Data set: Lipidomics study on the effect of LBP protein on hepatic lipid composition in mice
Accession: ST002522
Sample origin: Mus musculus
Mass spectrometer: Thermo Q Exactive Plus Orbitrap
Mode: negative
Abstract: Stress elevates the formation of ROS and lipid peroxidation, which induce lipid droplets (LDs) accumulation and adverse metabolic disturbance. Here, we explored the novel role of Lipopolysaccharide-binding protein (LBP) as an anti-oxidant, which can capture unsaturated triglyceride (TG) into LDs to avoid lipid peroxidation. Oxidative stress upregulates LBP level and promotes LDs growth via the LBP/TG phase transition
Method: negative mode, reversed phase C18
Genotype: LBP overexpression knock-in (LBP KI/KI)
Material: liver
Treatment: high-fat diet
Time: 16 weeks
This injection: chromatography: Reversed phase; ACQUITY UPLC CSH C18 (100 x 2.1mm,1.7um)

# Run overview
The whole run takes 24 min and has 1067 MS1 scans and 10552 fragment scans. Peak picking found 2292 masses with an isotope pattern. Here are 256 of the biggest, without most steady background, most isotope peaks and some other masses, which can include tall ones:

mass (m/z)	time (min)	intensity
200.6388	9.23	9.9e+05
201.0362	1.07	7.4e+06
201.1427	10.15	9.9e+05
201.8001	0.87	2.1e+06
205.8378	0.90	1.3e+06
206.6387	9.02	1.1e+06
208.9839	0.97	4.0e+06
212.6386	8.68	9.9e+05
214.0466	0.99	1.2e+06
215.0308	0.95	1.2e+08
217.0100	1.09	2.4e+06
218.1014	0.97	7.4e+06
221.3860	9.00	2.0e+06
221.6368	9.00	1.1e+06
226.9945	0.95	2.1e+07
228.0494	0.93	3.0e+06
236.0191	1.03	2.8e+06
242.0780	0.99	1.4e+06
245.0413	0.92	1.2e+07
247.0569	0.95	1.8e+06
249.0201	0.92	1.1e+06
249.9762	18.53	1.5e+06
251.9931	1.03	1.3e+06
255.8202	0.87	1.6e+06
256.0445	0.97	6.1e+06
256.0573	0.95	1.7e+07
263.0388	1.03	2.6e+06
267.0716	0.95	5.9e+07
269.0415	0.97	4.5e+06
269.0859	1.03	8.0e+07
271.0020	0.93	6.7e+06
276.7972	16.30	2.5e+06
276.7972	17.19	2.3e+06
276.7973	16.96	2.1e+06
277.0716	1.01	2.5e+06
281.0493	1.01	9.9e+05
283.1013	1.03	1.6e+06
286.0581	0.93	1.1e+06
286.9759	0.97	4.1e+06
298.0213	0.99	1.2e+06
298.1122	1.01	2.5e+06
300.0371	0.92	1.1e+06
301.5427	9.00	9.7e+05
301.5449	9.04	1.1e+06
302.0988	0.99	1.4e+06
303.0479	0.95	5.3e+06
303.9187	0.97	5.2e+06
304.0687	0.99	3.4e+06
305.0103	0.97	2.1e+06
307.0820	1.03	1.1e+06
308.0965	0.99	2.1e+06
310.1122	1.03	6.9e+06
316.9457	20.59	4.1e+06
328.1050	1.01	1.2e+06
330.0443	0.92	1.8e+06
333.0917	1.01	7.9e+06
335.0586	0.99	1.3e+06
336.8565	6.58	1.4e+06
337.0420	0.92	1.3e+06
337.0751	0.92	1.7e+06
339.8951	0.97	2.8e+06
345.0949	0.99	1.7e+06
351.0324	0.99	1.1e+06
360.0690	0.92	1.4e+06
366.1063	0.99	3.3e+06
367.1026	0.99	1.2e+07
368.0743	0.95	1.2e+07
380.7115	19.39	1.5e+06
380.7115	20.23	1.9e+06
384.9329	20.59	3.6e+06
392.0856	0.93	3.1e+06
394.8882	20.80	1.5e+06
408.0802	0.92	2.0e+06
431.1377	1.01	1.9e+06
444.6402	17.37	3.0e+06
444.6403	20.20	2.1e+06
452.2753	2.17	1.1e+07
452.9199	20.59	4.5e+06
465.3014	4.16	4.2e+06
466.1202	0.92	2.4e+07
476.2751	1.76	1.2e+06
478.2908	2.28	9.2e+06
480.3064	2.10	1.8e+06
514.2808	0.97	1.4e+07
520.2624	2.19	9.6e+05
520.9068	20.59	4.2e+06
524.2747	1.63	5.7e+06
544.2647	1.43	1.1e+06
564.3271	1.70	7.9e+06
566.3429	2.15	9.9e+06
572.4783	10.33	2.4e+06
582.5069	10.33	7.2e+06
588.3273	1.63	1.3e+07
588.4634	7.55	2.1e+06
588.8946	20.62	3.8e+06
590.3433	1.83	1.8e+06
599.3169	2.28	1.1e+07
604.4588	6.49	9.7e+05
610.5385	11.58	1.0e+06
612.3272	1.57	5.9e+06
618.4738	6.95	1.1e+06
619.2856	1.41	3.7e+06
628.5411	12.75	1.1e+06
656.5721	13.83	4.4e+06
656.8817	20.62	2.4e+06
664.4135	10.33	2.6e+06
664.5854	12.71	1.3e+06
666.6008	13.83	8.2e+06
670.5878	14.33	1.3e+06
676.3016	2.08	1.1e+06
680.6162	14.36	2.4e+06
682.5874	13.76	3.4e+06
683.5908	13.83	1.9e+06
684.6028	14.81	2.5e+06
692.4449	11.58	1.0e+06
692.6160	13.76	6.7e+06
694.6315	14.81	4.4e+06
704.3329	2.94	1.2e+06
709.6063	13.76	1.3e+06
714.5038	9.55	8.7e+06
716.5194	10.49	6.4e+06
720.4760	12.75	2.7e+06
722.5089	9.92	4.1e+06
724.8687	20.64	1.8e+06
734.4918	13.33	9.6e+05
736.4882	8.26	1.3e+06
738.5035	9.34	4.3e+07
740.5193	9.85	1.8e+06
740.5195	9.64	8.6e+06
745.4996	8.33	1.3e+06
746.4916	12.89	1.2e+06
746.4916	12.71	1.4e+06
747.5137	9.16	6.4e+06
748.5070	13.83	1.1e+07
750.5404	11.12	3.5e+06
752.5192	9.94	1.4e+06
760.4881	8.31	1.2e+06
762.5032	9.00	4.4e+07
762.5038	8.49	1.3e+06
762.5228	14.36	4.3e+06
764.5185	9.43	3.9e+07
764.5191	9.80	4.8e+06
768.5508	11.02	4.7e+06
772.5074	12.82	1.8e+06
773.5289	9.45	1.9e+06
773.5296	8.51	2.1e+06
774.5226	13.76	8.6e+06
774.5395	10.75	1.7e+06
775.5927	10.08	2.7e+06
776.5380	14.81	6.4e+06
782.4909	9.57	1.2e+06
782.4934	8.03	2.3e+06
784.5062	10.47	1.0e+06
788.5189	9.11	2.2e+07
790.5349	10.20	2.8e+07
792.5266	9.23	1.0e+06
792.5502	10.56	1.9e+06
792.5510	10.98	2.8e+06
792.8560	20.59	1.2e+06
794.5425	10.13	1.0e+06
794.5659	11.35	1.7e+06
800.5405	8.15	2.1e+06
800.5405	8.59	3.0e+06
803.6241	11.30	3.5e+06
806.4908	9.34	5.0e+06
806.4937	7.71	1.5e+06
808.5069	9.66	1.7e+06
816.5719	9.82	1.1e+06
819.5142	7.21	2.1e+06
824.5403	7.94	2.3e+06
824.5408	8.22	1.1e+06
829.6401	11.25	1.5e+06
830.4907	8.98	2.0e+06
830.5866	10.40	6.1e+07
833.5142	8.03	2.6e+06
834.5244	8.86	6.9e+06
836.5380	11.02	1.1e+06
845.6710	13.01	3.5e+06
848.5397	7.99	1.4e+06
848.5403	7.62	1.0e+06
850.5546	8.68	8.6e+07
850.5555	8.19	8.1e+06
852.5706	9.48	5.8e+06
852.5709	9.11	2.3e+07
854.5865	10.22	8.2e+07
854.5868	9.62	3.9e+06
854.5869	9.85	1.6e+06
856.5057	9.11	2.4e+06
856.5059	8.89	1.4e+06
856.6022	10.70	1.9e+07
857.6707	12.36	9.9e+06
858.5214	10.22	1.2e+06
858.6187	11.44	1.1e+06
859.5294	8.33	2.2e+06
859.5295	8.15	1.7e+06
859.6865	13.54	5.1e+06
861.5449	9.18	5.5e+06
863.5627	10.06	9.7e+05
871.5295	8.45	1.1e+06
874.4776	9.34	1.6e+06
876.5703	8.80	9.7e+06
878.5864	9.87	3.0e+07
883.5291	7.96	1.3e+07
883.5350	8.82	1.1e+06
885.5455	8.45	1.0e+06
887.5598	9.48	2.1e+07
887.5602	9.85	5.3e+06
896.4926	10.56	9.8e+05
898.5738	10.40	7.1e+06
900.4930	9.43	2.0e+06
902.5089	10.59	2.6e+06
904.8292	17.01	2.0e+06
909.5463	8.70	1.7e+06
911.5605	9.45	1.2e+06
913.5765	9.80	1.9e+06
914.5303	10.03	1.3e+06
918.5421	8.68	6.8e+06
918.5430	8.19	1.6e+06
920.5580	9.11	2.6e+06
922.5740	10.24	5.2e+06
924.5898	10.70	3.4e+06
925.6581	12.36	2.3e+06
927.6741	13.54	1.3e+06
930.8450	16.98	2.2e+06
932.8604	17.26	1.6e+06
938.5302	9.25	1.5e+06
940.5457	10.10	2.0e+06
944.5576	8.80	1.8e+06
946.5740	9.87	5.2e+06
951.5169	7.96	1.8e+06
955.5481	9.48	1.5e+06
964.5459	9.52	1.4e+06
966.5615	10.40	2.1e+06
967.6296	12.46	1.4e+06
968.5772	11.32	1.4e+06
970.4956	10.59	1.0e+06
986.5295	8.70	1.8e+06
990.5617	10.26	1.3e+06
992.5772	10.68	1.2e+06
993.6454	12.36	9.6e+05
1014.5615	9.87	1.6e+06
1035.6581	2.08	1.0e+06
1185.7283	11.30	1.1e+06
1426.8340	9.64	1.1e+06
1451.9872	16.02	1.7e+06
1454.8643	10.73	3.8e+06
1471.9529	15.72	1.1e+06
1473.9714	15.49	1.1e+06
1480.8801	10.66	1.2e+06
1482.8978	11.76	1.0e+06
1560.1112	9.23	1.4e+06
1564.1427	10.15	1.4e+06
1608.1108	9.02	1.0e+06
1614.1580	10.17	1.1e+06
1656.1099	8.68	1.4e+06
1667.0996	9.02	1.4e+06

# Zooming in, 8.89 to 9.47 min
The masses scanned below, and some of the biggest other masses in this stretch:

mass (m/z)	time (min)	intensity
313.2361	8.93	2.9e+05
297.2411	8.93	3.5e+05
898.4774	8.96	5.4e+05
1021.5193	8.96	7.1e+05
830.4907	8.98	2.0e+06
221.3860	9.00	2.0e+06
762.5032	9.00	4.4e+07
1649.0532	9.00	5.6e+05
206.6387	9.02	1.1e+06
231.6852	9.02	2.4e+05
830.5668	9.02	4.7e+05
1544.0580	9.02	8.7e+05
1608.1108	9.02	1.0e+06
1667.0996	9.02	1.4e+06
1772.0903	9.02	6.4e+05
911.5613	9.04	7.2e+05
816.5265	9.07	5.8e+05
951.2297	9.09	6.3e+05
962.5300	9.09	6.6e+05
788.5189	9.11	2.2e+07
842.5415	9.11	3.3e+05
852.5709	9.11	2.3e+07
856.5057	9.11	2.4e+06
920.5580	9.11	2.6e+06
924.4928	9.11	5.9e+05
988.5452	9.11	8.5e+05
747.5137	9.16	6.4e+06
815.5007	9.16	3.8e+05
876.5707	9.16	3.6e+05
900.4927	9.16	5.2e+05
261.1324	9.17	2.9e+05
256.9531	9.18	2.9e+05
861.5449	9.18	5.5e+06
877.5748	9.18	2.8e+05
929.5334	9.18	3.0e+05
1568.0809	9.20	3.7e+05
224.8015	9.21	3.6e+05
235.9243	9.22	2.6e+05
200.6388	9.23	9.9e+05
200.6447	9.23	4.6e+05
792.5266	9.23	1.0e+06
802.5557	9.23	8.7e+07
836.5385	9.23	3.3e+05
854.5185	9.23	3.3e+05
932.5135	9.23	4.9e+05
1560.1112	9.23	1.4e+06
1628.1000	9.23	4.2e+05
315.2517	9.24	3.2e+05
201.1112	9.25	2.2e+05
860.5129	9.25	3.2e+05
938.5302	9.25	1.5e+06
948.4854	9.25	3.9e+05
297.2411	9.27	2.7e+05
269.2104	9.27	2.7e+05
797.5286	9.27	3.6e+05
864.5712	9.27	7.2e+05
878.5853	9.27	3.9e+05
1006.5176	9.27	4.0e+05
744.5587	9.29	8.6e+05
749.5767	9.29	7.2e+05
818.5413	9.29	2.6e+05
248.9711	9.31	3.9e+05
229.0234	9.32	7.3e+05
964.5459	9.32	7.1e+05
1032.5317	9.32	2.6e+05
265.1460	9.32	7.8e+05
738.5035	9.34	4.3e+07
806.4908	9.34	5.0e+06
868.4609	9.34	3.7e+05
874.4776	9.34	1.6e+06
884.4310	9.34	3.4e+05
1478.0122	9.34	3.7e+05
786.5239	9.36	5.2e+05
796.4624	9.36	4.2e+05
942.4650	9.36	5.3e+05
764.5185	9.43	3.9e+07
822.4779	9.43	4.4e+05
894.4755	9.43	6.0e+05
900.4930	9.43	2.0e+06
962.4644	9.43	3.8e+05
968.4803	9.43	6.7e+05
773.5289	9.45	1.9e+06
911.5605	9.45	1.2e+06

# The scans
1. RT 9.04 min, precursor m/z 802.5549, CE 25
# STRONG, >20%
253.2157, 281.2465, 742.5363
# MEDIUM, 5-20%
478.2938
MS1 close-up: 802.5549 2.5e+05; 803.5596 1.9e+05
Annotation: Lipid: PC 16:1_18:1 (C42H80NO8P, [M+HCOO]-). Double-bond positions are not determined.
Assigned peaks: m/z 253.2157 C16H29O2- | m/z 281.2465 C18H33O2-

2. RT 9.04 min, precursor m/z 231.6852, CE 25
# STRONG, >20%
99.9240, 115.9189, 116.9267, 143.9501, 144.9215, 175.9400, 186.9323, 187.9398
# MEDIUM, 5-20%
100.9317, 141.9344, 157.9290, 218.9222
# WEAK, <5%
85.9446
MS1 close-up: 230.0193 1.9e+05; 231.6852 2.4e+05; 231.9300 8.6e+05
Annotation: Reads as inorganic or metal-containing ion. The spectrum may be mixed.

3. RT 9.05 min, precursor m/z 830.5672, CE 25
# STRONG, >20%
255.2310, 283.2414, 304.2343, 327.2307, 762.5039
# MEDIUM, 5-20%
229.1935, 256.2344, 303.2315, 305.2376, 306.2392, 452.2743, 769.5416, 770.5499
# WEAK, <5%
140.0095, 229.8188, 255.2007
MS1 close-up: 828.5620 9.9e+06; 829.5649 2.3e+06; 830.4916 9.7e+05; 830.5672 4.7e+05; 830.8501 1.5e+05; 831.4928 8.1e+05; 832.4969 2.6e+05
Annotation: Tentative composition C48H81NO8P-. This ion alone may not settle the call. The spectrum may be mixed.
Assigned peaks: m/z 229.1935 C17H25- | m/z 255.2310 C16H31O2- | m/z 283.2414 C21H31- | m/z 303.2315 C20H31O2- | m/z 327.2307 C22H31O2- | m/z 452.2743 C21H43NO7P- | m/z 762.5039 C43H73NO8P- (loss of C5H8)

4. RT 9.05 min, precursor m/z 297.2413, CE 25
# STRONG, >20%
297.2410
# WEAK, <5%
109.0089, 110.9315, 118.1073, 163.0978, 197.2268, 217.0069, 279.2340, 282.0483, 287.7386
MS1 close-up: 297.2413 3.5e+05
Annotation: Ion formula C18H33O3-; adduct and structure open. A better scan would help confirm this.

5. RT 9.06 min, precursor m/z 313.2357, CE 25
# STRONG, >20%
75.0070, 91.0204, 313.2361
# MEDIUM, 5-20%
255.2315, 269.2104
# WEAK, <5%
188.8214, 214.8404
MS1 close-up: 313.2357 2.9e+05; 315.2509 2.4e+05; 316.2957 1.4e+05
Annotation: Tentative composition C18H33O4-. A better scan would help confirm this.

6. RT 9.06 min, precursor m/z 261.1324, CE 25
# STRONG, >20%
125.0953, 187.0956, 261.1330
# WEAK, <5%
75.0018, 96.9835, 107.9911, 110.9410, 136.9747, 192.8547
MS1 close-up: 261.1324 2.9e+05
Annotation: Tentative composition C12H21O6-. Likely class: Hydroxy acids and derivatives.
Assigned peaks: m/z 125.0953 C8H13O- | m/z 187.0956 C9H15O4- (loss of C3H6O2) | m/z 261.1330 C12H21O6- (precursor)

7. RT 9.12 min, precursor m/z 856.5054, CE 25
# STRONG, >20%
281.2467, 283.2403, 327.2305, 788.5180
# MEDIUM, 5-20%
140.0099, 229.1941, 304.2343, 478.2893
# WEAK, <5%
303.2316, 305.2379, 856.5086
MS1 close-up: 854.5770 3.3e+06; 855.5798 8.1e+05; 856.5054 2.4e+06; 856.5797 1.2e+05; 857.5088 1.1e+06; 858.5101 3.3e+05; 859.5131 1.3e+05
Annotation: Likely the lipid PE 40:7 (C45H76NO8P, [M-H+HCOONa]-). This ion alone may not settle the call.
Assigned peaks: m/z 229.1941 C17H25- | m/z 281.2467 C18H33O2- | m/z 283.2403 C21H31- | m/z 303.2316 C20H31O2- | m/z 327.2305 C22H31O2- | m/z 788.5180 C45H75NO8P- (loss of CHNaO2) | m/z 856.5086 C46H76NNaO10P- (precursor)

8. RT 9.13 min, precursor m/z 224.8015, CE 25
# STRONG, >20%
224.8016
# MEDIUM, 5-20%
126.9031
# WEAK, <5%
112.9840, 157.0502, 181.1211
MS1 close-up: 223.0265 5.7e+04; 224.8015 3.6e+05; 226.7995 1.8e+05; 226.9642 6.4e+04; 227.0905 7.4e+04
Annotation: Reads as inorganic or metal-containing ion.

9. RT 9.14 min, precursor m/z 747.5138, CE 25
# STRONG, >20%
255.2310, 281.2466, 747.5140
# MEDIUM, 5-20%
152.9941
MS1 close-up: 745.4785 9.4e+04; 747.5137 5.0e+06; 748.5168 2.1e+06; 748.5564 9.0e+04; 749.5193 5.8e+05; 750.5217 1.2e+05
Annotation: Fragments are those of a phosphatidylglycerol (or its isomer BMP). Mass fits PG 16:0_18:1, C40H77O10P, as [M-H]-.
Assigned peaks: m/z 152.9941 C3H6O5P- | m/z 255.2310 C16H31O2- | m/z 281.2466 C18H33O2- | m/z 747.5140 C40H76O10P- (precursor)

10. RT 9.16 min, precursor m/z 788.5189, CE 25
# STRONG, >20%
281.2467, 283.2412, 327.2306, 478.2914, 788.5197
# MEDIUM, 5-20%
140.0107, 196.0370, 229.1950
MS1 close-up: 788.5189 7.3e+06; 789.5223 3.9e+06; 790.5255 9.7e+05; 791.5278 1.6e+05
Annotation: Comes out with scan 7, and the two masses fit one molecule, C45H76NO8P, as [M-H+HCOONa]- there and [M-H]- here. The fragments point to phosphatidylethanolamine: PE 18:1_22:6, C45H76NO8P, [M-H]-.
Assigned peaks: m/z 140.0107 C2H7NO4P- | m/z 196.0370 C5H11NO5P- | m/z 229.1950 C17H25- | m/z 281.2467 C18H33O2- | m/z 283.2412 C21H31- | m/z 327.2306 C22H31O2- | m/z 788.5197 C45H75NO8P- (precursor)

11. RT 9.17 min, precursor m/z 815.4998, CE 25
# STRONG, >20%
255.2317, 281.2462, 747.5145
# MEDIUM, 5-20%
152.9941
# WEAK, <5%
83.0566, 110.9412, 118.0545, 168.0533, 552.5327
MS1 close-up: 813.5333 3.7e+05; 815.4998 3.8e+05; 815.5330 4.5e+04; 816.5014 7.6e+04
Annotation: Comes out with scan 9, and together they fit one molecule, C40H77O10P, as [M-H]- there and [M-H+HCOONa]- here. The ion is then C41H77NaO12P-.
Assigned peaks: m/z 255.2317 C16H31O2- | m/z 281.2462 C18H33O2- | m/z 747.5145 C40H76O10P- (loss of CHNaO2)

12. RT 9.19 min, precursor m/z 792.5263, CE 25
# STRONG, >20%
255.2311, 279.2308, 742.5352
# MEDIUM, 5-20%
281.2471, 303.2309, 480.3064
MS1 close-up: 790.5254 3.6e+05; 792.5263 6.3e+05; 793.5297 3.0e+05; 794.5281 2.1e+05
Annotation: Elutes with scan 1, and together they fit one molecule, C42H80NO8P, as [M+HCOO]- there and [M+Cl]- here. Tentatively the lipid PC 34:2 (C42H80NO8P, [M+Cl]-).
Assigned peaks: m/z 255.2311 C16H31O2- | m/z 279.2308 C18H31O2- | m/z 281.2471 C18H33O2- | m/z 303.2309 C20H31O2-

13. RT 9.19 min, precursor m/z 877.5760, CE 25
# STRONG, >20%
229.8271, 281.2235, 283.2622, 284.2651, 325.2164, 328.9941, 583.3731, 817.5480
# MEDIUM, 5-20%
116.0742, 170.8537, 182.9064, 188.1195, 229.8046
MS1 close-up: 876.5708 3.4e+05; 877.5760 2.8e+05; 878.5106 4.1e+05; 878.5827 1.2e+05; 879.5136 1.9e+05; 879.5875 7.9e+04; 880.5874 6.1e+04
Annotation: Tentative composition C49H83NO10P-. The selected precursor is its M+1 isotope peak.

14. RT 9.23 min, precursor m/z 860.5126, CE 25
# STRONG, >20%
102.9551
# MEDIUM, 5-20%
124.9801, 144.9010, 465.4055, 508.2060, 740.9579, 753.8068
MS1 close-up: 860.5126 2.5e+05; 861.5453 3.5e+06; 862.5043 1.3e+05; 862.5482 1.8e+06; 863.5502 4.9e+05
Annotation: Tentative composition C43H81ClNNaO10P-. This ion alone may not settle the call.
Assigned peaks: m/z 508.2060 C19H40ClNO10P-

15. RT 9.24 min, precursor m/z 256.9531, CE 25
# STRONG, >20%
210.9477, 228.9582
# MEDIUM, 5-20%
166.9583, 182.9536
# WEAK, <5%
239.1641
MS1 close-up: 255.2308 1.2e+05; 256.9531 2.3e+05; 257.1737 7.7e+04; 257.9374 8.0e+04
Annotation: Reads as inorganic or metal-containing ion.

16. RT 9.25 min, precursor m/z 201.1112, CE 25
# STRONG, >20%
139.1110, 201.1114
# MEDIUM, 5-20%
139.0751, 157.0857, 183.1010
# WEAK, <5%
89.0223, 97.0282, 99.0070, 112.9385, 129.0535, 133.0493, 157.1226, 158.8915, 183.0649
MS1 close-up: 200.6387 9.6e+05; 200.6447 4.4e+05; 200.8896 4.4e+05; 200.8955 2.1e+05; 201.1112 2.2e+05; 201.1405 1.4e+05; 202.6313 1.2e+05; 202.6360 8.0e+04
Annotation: Tentative composition C10H17O4-. The spectrum may be mixed.
Assigned peaks: m/z 97.0282 C5H5O2- | m/z 133.0493 C5H9O4- (loss of C5H8) | m/z 139.0751 C8H11O2- (loss of C2H6O2) | m/z 139.1110 C9H15O- (loss of CH2O3) | m/z 157.0857 C8H13O3- (loss of C2H4O) | m/z 157.1226 C9H17O2- (loss of CO2) | m/z 183.1010 C10H15O3- (loss of H2O) | m/z 201.1114 C10H17O4- (precursor)

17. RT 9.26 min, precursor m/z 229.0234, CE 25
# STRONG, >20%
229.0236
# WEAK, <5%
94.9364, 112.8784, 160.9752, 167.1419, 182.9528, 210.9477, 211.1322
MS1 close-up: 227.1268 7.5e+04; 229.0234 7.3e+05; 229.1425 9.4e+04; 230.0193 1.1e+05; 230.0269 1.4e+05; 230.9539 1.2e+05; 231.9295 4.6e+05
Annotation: Reads as inorganic or metal-containing ion.

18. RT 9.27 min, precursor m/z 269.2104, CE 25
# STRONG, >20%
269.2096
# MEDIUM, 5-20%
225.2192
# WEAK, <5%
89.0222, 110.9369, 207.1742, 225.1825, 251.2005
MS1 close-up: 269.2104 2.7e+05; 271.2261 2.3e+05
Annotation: Tentative composition C16H29O3-.

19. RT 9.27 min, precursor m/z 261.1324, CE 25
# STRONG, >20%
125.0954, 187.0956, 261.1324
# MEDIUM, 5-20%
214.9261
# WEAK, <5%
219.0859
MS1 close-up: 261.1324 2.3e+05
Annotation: Tentative composition C12H21O6-.
Assigned peaks: m/z 125.0954 C8H13O- | m/z 187.0956 C9H15O4- (loss of C3H6O2) | m/z 219.0859 C9H15O6- (loss of C3H6) | m/z 261.1324 C12H21O6- (precursor)

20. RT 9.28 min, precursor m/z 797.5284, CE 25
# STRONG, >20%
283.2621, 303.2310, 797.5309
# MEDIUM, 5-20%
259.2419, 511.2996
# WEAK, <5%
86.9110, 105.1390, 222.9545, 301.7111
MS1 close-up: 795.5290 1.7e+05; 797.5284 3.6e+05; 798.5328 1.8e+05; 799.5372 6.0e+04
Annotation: Ion C44H78O10P-, likely [M-H]- of C44H79O10P; structure open. Likely class: Glycerophospholipids.
Assigned peaks: m/z 259.2419 C19H31- | m/z 283.2621 C18H35O2- | m/z 303.2310 C20H31O2- | m/z 511.2996 C24H48O9P- | m/z 797.5309 C44H78O10P- (precursor)

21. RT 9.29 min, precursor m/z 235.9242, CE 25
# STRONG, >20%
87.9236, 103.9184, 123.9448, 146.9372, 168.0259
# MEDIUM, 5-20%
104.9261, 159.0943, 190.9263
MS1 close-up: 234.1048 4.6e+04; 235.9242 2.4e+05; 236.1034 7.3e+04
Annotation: Reads as inorganic or metal-containing ion.

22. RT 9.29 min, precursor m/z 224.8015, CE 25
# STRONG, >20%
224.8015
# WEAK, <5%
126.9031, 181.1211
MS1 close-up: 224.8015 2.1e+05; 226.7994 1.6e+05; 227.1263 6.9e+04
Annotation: Reads as inorganic or metal-containing ion. A better scan would help confirm this.

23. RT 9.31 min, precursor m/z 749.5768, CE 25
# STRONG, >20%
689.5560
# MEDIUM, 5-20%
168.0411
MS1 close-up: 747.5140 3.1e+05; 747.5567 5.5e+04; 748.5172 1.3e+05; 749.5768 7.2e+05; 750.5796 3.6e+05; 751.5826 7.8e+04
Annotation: Ion C40H82N2O8P-, likely [M+HCOO]- of C39H81N2O6P; structure open.
Assigned peaks: m/z 168.0411 C4H11NO4P- | m/z 689.5560 C38H78N2O6P- (loss of C2H4O2)

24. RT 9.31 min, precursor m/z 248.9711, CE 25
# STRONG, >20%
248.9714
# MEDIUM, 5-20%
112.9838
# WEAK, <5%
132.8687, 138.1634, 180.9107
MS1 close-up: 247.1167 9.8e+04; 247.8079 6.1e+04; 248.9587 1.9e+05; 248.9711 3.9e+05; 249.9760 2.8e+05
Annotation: Reads as inorganic or metal-containing ion.

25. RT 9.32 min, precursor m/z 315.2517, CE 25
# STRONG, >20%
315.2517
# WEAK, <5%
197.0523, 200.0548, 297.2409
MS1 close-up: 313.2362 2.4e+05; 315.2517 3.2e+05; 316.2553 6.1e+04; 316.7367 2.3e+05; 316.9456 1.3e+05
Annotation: Tentative composition C18H35O4-.

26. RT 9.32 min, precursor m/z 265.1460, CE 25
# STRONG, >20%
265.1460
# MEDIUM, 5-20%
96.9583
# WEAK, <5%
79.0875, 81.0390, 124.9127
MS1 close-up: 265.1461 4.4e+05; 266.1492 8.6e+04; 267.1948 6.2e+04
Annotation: Ion formula C12H25O4S-; adduct and structure open. A better scan would help confirm this.

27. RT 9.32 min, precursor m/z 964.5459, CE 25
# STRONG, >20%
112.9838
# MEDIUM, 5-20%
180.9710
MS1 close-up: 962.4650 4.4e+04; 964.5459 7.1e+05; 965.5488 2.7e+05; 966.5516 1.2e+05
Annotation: Tentative composition C49H82F3NO12P-. This ion alone may not settle the call.
Assigned peaks: m/z 180.9710 CH4F2O6P-

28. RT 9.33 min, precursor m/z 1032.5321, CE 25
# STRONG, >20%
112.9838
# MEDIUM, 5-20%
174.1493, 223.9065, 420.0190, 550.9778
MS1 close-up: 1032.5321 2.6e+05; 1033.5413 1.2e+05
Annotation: Tentative composition C50H82NO21-. Some main peaks are unassigned, so the spectrum may be mixed.

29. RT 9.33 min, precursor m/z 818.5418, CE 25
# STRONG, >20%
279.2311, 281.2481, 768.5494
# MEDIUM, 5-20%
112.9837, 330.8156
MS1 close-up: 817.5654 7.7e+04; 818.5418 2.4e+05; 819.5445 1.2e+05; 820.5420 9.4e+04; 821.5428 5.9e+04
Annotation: Tentative composition C44H82ClNO8P-.
Assigned peaks: m/z 279.2311 C18H31O2-

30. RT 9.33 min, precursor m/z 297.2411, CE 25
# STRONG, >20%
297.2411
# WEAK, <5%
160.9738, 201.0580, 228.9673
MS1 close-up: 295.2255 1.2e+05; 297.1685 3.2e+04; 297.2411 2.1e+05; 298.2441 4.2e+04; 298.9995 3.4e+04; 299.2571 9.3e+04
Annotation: Ion formula C18H33O3-; adduct and structure open. A better scan would help confirm this.

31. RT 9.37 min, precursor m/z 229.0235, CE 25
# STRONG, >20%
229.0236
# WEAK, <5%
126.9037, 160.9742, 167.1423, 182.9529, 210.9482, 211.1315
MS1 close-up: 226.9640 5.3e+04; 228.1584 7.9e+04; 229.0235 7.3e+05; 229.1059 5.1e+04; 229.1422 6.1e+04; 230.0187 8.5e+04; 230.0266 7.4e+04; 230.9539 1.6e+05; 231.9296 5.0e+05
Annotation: Reads as inorganic or metal-containing ion.

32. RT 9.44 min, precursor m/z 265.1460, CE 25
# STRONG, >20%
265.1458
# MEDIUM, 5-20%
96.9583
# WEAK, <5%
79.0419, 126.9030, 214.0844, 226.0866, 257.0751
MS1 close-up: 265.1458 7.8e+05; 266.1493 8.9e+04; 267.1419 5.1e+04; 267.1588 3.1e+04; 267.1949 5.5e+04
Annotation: Ion formula C12H25O4S-; adduct and structure open. A better scan would help confirm this.

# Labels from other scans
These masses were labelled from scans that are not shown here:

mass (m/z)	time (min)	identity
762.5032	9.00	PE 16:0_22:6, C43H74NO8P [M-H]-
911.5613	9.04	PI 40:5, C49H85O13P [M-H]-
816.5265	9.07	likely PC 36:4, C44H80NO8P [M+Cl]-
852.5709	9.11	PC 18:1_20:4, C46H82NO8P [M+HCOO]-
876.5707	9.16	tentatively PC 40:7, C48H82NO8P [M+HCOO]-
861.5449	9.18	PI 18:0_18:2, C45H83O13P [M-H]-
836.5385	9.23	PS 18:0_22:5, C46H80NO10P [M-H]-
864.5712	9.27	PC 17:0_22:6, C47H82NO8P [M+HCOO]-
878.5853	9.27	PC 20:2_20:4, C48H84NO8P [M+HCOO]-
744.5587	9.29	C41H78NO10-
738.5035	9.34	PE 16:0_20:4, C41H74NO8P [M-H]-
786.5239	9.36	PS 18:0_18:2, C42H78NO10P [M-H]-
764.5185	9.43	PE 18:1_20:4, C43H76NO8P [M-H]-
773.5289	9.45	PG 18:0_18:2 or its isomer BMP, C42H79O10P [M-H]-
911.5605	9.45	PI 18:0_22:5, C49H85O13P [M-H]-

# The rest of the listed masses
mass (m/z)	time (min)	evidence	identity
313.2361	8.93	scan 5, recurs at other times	tentatively C18H33O4- (perhaps background, or a peak's tail)
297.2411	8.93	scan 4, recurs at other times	probably C18H33O3- (perhaps background, or a peak's tail)
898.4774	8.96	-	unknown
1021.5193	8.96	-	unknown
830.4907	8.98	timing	probably [M-H+HCOONa]- of the molecule that gives 762.5032 (PE 16:0_22:6)
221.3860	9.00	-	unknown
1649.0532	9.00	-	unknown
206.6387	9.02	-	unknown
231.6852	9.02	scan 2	probably an inorganic or metal-containing ion
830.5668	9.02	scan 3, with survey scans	probably an isotope peak of 826.5557, and not the ion that its scan alone suggests
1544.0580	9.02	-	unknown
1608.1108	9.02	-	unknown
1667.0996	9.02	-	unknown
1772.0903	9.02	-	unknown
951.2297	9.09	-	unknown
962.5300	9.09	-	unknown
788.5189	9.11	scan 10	PE 18:1_22:6, C45H76NO8P [M-H]-
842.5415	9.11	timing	probably [M+Cl]- of the molecule that gives 852.5709 (PC 18:1_20:4)
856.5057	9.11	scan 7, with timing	probably [M-H+HCOONa]- of the molecule that gives 788.5189 (PE 18:1_22:6)
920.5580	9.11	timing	probably [M+HCOO+HCOONa]- of the molecule that gives 852.5709 (PC 18:1_20:4)
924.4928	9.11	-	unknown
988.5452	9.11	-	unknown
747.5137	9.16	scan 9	PG 16:0_18:1 or its isomer BMP, C40H77O10P [M-H]-
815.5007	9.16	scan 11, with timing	probably [M-H+HCOONa]- of the molecule that gives 747.5137 (PG 16:0_18:1 or its isomer BMP)
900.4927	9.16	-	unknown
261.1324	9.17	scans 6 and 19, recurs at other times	tentatively C12H21O6- (perhaps background, or a peak's tail)
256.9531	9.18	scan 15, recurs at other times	probably an inorganic or metal-containing ion (perhaps background, or a peak's tail)
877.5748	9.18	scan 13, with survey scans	probably an isotope peak of 876.5707
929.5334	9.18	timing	probably [M-H+HCOONa]- of the molecule that gives 861.5449 (PI 18:0_18:2)
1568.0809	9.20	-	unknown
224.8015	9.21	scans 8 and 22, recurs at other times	probably an inorganic or metal-containing ion (perhaps background, or a peak's tail)
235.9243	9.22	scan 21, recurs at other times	probably an inorganic or metal-containing ion (perhaps background, or a peak's tail)
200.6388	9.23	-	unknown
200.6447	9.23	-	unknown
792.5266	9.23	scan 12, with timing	probably [M+Cl]- of the molecule that gives 802.5557 (PC 16:1_18:1)
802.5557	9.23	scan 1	PC 16:1_18:1, C42H80NO8P [M+HCOO]-
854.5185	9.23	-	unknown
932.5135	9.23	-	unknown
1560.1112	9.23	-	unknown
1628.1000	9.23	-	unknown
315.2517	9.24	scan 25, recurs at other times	tentatively C18H35O4- (perhaps background, or a peak's tail)
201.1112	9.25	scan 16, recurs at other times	tentatively C10H17O4- (the spectrum may be mixed) (perhaps background, or a peak's tail)
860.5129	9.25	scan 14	tentatively C43H81ClNNaO10P-
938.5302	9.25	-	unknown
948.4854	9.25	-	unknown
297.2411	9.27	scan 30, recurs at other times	probably C18H33O3- (perhaps background, or a peak's tail)
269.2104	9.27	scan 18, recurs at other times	tentatively C16H29O3- (perhaps background, or a peak's tail)
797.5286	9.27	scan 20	probably C44H79O10P [M-H]-
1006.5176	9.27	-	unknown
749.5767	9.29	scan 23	probably C39H81N2O6P [M+HCOO]-
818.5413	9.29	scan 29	tentatively C44H82ClNO8P-
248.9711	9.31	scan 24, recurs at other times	probably an inorganic or metal-containing ion (perhaps background, or a peak's tail)
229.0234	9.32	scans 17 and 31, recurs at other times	probably an inorganic or metal-containing ion (perhaps background, or a peak's tail)
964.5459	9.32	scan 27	tentatively C49H82F3NO12P-
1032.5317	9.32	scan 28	tentatively C50H82NO21- (the spectrum may be mixed)
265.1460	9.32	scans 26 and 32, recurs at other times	probably C12H25O4S- (perhaps background, or a peak's tail)
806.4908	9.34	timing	probably [M-H+HCOONa]- of the molecule that gives 738.5035 (PE 16:0_20:4)
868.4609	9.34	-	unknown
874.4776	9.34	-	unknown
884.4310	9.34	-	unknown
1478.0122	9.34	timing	probably [2M-H]- of the molecule that gives 738.5035 (PE 16:0_20:4)
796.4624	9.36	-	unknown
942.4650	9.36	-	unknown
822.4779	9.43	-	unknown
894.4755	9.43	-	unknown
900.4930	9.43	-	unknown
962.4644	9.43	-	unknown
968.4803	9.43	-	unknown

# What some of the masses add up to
- At 9.00 min, 2 masses probably come from one molecule, PE 16:0_22:6 (C43H74NO8P): 762.5032 [M-H]- and 830.4907 [M-H+HCOONa]-.
- At 9.11 min, 2 masses probably come from one molecule, PE 18:1_22:6 (C45H76NO8P): 788.5189 [M-H]- and 856.5057 [M-H+HCOONa]-.
- At 9.11 min, 3 masses probably come from one molecule, PC 18:1_20:4 (C46H82NO8P): 852.5709 [M+HCOO]-, 842.5415 [M+Cl]- and 920.5580 [M+HCOO+HCOONa]-.
- At 9.16 min, 2 masses probably come from one molecule, PG 16:0_18:1 or its isomer BMP (C40H77O10P): 747.5137 [M-H]- and 815.5007 [M-H+HCOONa]-.
- At 9.18 min, 2 masses probably come from one molecule, PI 18:0_18:2 (C45H83O13P): 861.5449 [M-H]- and 929.5334 [M-H+HCOONa]-.
- At 9.23 min, 2 masses probably come from one molecule, PC 16:1_18:1 (C42H80NO8P): 802.5557 [M+HCOO]- and 792.5266 [M+Cl]-.
- At 9.34 min, 3 masses probably come from one molecule, PE 16:0_20:4 (C41H74NO8P): 738.5035 [M-H]-, 806.4908 [M-H+HCOONa]- and 1478.0122 [2M-H]-.